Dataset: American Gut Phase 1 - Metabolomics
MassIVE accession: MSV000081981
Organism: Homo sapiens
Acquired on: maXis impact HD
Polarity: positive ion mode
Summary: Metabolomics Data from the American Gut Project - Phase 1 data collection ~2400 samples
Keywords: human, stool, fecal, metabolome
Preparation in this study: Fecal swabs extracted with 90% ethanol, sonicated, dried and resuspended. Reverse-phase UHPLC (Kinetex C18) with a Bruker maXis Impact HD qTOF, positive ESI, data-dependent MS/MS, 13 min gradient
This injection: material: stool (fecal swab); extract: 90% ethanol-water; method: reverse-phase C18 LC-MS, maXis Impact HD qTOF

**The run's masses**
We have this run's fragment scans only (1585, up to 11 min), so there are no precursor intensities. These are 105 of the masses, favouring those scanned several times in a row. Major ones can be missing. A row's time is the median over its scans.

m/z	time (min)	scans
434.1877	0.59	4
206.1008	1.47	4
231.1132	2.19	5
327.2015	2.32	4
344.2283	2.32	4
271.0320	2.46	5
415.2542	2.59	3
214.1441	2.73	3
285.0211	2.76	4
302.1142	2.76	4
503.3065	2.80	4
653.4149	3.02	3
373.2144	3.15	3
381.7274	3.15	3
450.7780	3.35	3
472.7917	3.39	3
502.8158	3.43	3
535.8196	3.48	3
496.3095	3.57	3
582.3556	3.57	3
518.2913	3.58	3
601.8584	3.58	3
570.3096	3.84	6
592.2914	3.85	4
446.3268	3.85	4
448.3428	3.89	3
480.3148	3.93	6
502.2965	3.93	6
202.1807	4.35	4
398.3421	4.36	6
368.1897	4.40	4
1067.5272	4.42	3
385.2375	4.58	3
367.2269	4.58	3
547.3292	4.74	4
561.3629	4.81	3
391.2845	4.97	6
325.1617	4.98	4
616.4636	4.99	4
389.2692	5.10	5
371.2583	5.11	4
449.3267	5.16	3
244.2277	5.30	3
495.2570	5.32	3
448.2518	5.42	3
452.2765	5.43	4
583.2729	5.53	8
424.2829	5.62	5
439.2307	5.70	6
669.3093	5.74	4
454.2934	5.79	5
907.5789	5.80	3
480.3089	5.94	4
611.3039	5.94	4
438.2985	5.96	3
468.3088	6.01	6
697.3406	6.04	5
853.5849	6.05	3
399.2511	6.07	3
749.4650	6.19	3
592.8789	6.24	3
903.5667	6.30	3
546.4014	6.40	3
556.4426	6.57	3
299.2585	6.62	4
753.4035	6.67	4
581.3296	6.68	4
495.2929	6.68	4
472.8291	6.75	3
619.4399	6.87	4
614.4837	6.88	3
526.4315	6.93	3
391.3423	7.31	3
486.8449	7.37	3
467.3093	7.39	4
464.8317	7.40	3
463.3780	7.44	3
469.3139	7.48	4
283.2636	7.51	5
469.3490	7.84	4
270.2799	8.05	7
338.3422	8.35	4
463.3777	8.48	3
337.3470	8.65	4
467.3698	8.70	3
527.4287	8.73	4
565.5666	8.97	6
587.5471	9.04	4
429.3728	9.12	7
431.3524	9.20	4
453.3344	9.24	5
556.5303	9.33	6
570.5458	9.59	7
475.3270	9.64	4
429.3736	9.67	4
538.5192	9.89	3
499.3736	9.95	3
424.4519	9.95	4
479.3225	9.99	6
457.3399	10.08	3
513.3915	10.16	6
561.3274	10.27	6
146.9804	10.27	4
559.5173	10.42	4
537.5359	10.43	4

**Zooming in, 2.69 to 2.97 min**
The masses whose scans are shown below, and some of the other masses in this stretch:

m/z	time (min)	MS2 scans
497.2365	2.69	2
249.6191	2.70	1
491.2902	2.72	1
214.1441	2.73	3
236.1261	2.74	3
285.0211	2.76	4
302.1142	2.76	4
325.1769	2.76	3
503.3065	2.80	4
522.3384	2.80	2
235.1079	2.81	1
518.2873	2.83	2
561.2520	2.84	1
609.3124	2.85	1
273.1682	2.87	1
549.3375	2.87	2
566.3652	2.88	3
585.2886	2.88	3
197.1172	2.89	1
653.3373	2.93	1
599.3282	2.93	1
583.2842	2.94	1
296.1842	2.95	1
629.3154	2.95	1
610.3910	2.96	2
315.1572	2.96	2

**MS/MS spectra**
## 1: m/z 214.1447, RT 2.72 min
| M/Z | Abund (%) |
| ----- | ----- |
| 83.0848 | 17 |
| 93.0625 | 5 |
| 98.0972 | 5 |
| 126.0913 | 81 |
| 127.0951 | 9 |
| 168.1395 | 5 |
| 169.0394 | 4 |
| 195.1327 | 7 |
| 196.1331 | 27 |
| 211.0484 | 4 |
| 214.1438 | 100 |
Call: Likely formula C11H19NO3 ([M+H]+, ion C11H20NO3+). A better scan would help confirm this. Estimated probability 0.87.
Peak formulas, by exact mass: 214.1438 = C11H20NO3+ precursor | 196.1331 = C11H18NO2+ (H2O lost) | 126.0913 = C7H12NO+ (C4H8O2 lost) | 98.0972 = C6H12N+ (C5H8O3 lost) | 83.0848 = C6H11+ (C5H9NO3 lost)

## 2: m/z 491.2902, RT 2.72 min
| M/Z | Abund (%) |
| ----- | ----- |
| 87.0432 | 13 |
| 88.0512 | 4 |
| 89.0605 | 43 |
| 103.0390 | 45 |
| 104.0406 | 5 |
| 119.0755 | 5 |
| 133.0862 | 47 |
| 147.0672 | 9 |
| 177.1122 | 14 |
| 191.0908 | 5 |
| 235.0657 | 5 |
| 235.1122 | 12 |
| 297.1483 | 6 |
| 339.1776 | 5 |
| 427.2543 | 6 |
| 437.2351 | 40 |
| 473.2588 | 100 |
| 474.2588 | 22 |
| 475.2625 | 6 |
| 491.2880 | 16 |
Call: Ion formula probably C28H44O5P+. The call may need more than this one scan.

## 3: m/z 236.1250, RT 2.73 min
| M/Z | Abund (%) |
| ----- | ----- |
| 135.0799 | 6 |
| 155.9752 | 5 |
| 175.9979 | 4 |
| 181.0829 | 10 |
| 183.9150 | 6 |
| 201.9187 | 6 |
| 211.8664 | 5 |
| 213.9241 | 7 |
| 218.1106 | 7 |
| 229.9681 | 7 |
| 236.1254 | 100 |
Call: Elutes with scan 1, and the two masses fit one molecule, C11H19NO3, as [M+H]+ there and [M+Na]+ here. That would make the ion C11H19NNaO3+.

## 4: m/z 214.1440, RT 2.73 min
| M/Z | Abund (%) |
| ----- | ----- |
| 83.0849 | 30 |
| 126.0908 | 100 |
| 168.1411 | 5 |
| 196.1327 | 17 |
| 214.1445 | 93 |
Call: Likely formula C11H19NO3 ([M+H]+, ion C11H20NO3+). A better scan would help confirm this. Estimated probability 0.91.
Peak formulas, by exact mass: 214.1445 = C11H20NO3+ precursor | 196.1327 = C11H18NO2+ (H2O lost) | 126.0908 = C7H12NO+ (C4H8O2 lost) | 83.0849 = C6H11+ (C5H9NO3 lost)

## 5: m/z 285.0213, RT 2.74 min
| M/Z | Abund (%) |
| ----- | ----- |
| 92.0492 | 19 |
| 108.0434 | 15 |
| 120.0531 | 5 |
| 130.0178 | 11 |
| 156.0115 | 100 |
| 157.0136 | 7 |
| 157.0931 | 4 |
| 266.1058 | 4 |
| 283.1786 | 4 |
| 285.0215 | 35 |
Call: [M+H]+ of C10H9ClN4O2S, probably Sulfachloropyridazine, Nc1ccc(S(=O)(=O)Nc2ccc(Cl)nn2)cc1. Estimated probability 0.87. Class: Benzene and substituted derivatives.
Ranked candidates for C10H9ClN4O2S [M+H]+: Sulfachloropyridazine, Nc1ccc(S(=O)(=O)Nc2ccc(Cl)nn2)cc1 87% | Sulfaclozine, Nc1ccc(S(=O)(=O)Nc2cncc(Cl)n2)cc1 4% | other 9%
Peak formulas, by exact mass: 285.0215 = C10H10ClN4O2S+ precursor | 156.0115 = C6H6NO2S+ (*S(=O)(=O)c1ccc(N)cc1) | 108.0434 = C6H6NO+ (C4H4ClN3OS lost) | 92.0492 = C6H6N+ (*c1ccc(N)cc1)

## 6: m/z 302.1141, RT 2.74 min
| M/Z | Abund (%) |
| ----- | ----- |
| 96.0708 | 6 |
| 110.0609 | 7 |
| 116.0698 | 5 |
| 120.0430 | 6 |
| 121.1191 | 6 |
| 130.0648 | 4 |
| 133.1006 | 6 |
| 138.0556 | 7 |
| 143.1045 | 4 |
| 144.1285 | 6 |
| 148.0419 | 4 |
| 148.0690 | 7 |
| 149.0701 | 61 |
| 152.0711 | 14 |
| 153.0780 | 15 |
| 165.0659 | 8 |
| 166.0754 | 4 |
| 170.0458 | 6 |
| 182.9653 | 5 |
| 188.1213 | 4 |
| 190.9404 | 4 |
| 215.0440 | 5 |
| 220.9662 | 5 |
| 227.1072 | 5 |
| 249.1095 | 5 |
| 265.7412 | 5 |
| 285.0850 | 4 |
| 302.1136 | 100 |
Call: Ion formula probably C15H16N3O4+. Estimated probability 0.58.
Peak formulas, by exact mass: 302.1136 = C15H16N3O4+ precursor | 285.0850 = C15H13N2O4+ (NH3 lost) | 215.0440 = C11H7N2O3+ (C4H9NO lost) | 165.0659 = C8H9N2O2+ (C7H7NO2 lost) | 153.0780 = C8H11NO2+• | 152.0711 = C8H10NO2+ (C7H6N2O2 lost) | 149.0701 = C8H9N2O+ (C7H7NO3 lost) | 138.0556 = C7H8NO2+ (C8H8N2O2 lost) | 133.1006 = C10H13+ (C5H3N3O4 lost) | 130.0648 = C9H8N+ (C6H8N2O4 lost) | 116.0698 = C5H10NO2+ (C10H6N2O2 lost)

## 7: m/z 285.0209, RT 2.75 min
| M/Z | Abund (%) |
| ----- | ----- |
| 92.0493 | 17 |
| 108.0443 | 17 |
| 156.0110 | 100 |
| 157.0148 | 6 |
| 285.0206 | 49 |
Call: [M+H]+ of C10H9ClN4O2S, probably Sulfachloropyridazine, Nc1ccc(S(=O)(=O)Nc2ccc(Cl)nn2)cc1. Estimated probability 0.90. Class: Benzene and substituted derivatives.
Ranked candidates for C10H9ClN4O2S [M+H]+: Sulfachloropyridazine, Nc1ccc(S(=O)(=O)Nc2ccc(Cl)nn2)cc1 90% | Sulfaclozine, Nc1ccc(S(=O)(=O)Nc2cncc(Cl)n2)cc1 4% | other 6%
Peak formulas, by exact mass: 285.0206 = C10H10ClN4O2S+ precursor | 156.0110 = C6H6NO2S+ (*S(=O)(=O)c1ccc(N)cc1) | 108.0443 = C6H6NO+ (C4H4ClN3OS lost) | 92.0493 = C6H6N+ (*c1ccc(N)cc1)

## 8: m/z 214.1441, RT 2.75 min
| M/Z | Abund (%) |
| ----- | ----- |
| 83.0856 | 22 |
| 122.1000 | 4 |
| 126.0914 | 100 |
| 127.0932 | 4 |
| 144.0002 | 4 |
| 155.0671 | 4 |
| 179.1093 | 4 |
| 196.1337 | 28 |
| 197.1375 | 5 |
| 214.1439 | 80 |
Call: Likely formula C11H19NO3 ([M+H]+, ion C11H20NO3+). A better scan would help confirm this. Estimated probability 0.91.
Peak formulas, by exact mass: 214.1439 = C11H20NO3+ precursor | 196.1337 = C11H18NO2+ (H2O lost) | 126.0914 = C7H12NO+ (C4H8O2 lost) | 83.0856 = C6H11+ (C5H9NO3 lost)

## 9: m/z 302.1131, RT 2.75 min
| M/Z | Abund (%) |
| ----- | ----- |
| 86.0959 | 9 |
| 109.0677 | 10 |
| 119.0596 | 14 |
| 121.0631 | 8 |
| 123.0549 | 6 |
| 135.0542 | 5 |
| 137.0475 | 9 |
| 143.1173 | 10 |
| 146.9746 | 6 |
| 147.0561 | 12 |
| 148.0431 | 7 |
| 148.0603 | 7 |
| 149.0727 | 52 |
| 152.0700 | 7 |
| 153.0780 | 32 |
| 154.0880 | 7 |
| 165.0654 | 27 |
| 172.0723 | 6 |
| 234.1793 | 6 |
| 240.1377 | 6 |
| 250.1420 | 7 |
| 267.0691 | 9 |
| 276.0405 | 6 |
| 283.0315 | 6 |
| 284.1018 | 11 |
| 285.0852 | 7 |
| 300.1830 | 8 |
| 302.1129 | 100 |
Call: Ion formula probably C15H16N3O4+.

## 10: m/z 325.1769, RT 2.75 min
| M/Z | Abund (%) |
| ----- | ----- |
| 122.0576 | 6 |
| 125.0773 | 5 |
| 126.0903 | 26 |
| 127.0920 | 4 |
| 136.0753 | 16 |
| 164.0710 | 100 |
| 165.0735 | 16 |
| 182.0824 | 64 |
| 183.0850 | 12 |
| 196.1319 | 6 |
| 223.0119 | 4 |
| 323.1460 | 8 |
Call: Ion formula probably C16H25N2O5+. A better scan would help confirm this. Estimated probability 0.51.
Peak formulas, by exact mass: 196.1319 = C11H18NO2+ (C5H7NO3 lost) | 164.0710 = C9H10NO2+ (C7H15NO3 lost) | 136.0753 = C8H10NO+ (C8H15NO4 lost) | 126.0903 = C7H12NO+ (C9H13NO4 lost)

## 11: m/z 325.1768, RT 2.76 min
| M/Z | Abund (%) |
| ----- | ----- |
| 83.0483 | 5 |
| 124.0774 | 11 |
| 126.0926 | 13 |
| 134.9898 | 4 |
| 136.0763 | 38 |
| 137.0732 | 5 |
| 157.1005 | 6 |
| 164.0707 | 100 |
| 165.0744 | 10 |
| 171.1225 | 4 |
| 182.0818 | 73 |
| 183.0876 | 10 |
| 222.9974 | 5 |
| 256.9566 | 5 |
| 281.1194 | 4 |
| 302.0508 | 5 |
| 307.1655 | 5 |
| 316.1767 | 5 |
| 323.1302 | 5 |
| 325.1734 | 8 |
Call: Ion formula probably C16H25N2O5+. A better scan would help confirm this. Estimated probability 0.53.
Peak formulas, by exact mass: 325.1734 = C16H25N2O5+ precursor | 307.1655 = C16H23N2O4+ (H2O lost) | 182.0818 = C9H12NO3+ (C7H13NO2 lost) | 164.0707 = C9H10NO2+ (C7H15NO3 lost) | 157.1005 = C12H13+ (C4H12N2O5 lost) | 136.0763 = C8H10NO+ (C8H15NO4 lost) | 83.0483 = C5H7O+

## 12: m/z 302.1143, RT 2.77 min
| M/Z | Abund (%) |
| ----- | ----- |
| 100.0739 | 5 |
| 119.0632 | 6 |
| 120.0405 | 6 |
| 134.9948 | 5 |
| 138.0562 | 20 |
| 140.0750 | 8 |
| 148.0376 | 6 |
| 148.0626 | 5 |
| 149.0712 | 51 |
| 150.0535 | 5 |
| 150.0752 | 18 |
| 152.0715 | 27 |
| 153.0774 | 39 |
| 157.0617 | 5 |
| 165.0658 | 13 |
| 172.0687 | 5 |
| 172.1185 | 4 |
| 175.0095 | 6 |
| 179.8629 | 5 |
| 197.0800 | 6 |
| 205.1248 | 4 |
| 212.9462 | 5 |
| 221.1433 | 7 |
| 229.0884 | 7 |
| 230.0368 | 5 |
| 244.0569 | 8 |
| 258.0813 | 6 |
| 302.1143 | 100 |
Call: Ion formula probably C15H16N3O4+. A better scan would help confirm this.

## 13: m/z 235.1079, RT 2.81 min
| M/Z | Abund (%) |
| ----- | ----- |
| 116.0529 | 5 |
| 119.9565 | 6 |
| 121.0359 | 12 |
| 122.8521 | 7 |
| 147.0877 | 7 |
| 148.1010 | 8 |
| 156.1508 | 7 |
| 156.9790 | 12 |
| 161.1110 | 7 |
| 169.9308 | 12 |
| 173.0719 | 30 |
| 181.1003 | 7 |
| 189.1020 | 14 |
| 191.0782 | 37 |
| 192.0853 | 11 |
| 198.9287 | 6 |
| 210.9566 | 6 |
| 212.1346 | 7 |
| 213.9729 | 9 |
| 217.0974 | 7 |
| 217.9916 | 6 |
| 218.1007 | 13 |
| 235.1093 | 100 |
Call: Neutral losses: H2O to 217.0974, CH2O2 to 189.1020.

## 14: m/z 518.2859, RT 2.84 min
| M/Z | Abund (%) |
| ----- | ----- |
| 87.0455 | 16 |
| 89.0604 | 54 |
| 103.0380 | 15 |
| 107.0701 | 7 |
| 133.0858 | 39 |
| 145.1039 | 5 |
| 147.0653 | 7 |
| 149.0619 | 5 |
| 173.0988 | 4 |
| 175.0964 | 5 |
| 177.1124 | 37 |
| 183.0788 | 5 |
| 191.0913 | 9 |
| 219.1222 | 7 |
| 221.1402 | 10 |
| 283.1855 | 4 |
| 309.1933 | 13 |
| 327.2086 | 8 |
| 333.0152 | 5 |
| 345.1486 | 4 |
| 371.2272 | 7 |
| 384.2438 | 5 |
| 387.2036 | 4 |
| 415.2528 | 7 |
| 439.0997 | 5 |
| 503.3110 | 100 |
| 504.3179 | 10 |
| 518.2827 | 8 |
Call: Small ions: 107.0701 C4H11O3+, 103.0380 C4H7O3+, 89.0604 C4H9O2+. Often a marker: 89.0604 (polyethylene glycol unit); isomers are possible.

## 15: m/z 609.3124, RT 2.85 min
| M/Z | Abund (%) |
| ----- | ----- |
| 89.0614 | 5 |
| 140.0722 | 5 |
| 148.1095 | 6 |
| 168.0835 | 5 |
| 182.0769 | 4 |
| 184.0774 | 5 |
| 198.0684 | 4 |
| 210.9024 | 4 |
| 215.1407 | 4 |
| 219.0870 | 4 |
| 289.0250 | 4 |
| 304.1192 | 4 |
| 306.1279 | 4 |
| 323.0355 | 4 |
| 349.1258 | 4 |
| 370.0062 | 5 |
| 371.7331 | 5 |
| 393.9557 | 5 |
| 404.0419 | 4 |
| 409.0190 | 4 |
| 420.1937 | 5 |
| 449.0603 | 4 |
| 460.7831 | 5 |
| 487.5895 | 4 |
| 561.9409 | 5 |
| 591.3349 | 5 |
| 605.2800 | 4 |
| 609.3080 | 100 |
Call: Ion formula probably C26H50NaO14+. This ion alone may not settle the call.

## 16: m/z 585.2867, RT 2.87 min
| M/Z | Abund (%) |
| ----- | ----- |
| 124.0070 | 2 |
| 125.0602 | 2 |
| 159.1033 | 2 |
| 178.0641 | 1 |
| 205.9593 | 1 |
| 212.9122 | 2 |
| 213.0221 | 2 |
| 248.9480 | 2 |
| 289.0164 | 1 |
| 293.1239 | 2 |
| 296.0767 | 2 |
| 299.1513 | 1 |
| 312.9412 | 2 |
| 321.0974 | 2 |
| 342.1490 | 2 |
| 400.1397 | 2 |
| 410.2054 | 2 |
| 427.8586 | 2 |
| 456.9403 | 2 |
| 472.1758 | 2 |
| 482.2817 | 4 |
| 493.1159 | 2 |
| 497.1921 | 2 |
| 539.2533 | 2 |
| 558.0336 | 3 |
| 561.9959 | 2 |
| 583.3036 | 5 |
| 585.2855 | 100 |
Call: Ion formula probably C24H50KO13+. A better scan would help confirm this.

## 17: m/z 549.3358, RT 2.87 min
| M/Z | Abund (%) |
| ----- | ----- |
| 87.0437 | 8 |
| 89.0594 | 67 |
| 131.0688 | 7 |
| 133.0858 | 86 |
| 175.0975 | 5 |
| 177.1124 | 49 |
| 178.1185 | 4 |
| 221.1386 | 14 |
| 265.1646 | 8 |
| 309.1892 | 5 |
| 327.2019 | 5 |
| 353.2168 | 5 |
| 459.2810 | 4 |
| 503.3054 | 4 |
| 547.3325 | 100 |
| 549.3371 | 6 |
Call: Small ions: 133.0858 C6H13O3+, 89.0594 C4H9O2+, 87.0437 C4H7O2+. Often a marker: 133.0858 (polyethylene glycol unit), 89.0594 (polyethylene glycol unit); isomers are possible.

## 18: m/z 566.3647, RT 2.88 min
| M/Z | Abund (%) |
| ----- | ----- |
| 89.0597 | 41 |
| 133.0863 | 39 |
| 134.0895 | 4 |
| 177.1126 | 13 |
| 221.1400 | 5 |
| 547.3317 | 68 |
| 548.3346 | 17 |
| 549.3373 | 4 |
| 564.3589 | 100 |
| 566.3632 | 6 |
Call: Small ions: 133.0863 C6H13O3+, 89.0597 C4H9O2+. Often a marker: 133.0863 (polyethylene glycol unit), 89.0597 (polyethylene glycol unit); isomers are possible.

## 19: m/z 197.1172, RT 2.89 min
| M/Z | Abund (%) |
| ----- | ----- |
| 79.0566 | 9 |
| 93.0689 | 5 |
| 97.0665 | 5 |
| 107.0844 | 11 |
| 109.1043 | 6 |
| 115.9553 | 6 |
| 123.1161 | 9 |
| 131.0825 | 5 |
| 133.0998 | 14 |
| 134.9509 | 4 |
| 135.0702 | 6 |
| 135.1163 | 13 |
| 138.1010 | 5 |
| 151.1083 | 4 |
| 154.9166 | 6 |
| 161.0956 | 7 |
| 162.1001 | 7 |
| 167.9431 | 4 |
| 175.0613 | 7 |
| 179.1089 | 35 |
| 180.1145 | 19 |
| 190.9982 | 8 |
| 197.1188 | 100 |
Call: Neutral losses: 2 H2O to 161.0956, CH2O2 + H2O to 133.0998, C2H2O3 to 123.1161. Small ions: 135.1163 C10H15+, 123.1161 C9H15+, 93.0689 C7H9+.

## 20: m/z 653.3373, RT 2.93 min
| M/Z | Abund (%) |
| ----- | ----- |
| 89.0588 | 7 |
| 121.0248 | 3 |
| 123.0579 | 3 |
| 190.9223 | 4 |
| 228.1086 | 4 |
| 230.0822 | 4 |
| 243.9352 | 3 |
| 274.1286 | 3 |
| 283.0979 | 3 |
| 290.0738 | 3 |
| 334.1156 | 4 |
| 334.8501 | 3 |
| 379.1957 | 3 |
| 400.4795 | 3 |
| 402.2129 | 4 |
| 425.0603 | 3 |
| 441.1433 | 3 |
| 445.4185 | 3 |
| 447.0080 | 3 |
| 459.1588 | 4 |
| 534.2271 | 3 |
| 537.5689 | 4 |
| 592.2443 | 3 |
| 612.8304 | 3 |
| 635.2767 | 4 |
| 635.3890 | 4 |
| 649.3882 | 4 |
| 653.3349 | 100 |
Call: Ion formula probably C28H54NaO15+. This ion alone may not settle the call.

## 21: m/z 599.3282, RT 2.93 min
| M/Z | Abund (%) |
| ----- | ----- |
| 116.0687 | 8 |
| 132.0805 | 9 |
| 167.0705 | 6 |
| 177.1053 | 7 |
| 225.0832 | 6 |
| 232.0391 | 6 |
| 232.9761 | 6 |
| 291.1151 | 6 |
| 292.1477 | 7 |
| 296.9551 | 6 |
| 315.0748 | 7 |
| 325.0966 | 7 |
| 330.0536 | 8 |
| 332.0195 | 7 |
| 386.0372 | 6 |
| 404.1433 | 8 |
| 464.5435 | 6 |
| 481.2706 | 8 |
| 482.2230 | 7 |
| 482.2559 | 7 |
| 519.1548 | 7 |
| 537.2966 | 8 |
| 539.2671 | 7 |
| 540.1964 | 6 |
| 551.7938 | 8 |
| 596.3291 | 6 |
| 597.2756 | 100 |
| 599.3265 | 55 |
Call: Ion formula probably C25H52NaO14+. This ion alone may not settle the call.

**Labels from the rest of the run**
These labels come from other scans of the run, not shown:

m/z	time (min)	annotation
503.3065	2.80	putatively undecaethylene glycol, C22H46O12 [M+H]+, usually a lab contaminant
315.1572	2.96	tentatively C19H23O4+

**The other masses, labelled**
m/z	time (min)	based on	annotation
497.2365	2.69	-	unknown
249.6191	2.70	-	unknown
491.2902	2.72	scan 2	tentatively C28H44O5P+
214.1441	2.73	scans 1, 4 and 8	probably C11H19NO3 [M+H]+
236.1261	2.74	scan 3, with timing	probably [M+Na]+ of the molecule that gives 214.1441 (C11H19NO3)
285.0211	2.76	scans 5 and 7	likely Sulfachloropyridazine, C10H9ClN4O2S [M+H]+, often an added standard
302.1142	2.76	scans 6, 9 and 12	tentatively C15H16N3O4+
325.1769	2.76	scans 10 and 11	tentatively C16H25N2O5+
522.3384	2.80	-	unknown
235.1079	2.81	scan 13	unknown
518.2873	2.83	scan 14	unknown
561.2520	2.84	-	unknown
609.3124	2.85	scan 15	tentatively C26H50NaO14+
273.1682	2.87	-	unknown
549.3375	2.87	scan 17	unknown
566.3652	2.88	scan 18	unknown
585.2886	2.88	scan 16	tentatively C24H50KO13+
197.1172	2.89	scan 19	unknown
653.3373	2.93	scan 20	tentatively C28H54NaO15+
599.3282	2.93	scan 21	tentatively C25H52NaO14+
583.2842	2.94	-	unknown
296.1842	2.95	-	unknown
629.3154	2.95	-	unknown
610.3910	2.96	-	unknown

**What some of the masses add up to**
- At 2.73 min, 2 masses probably come from one molecule, C11H19NO3: 214.1441 [M+H]+ and 236.1261 [M+Na]+.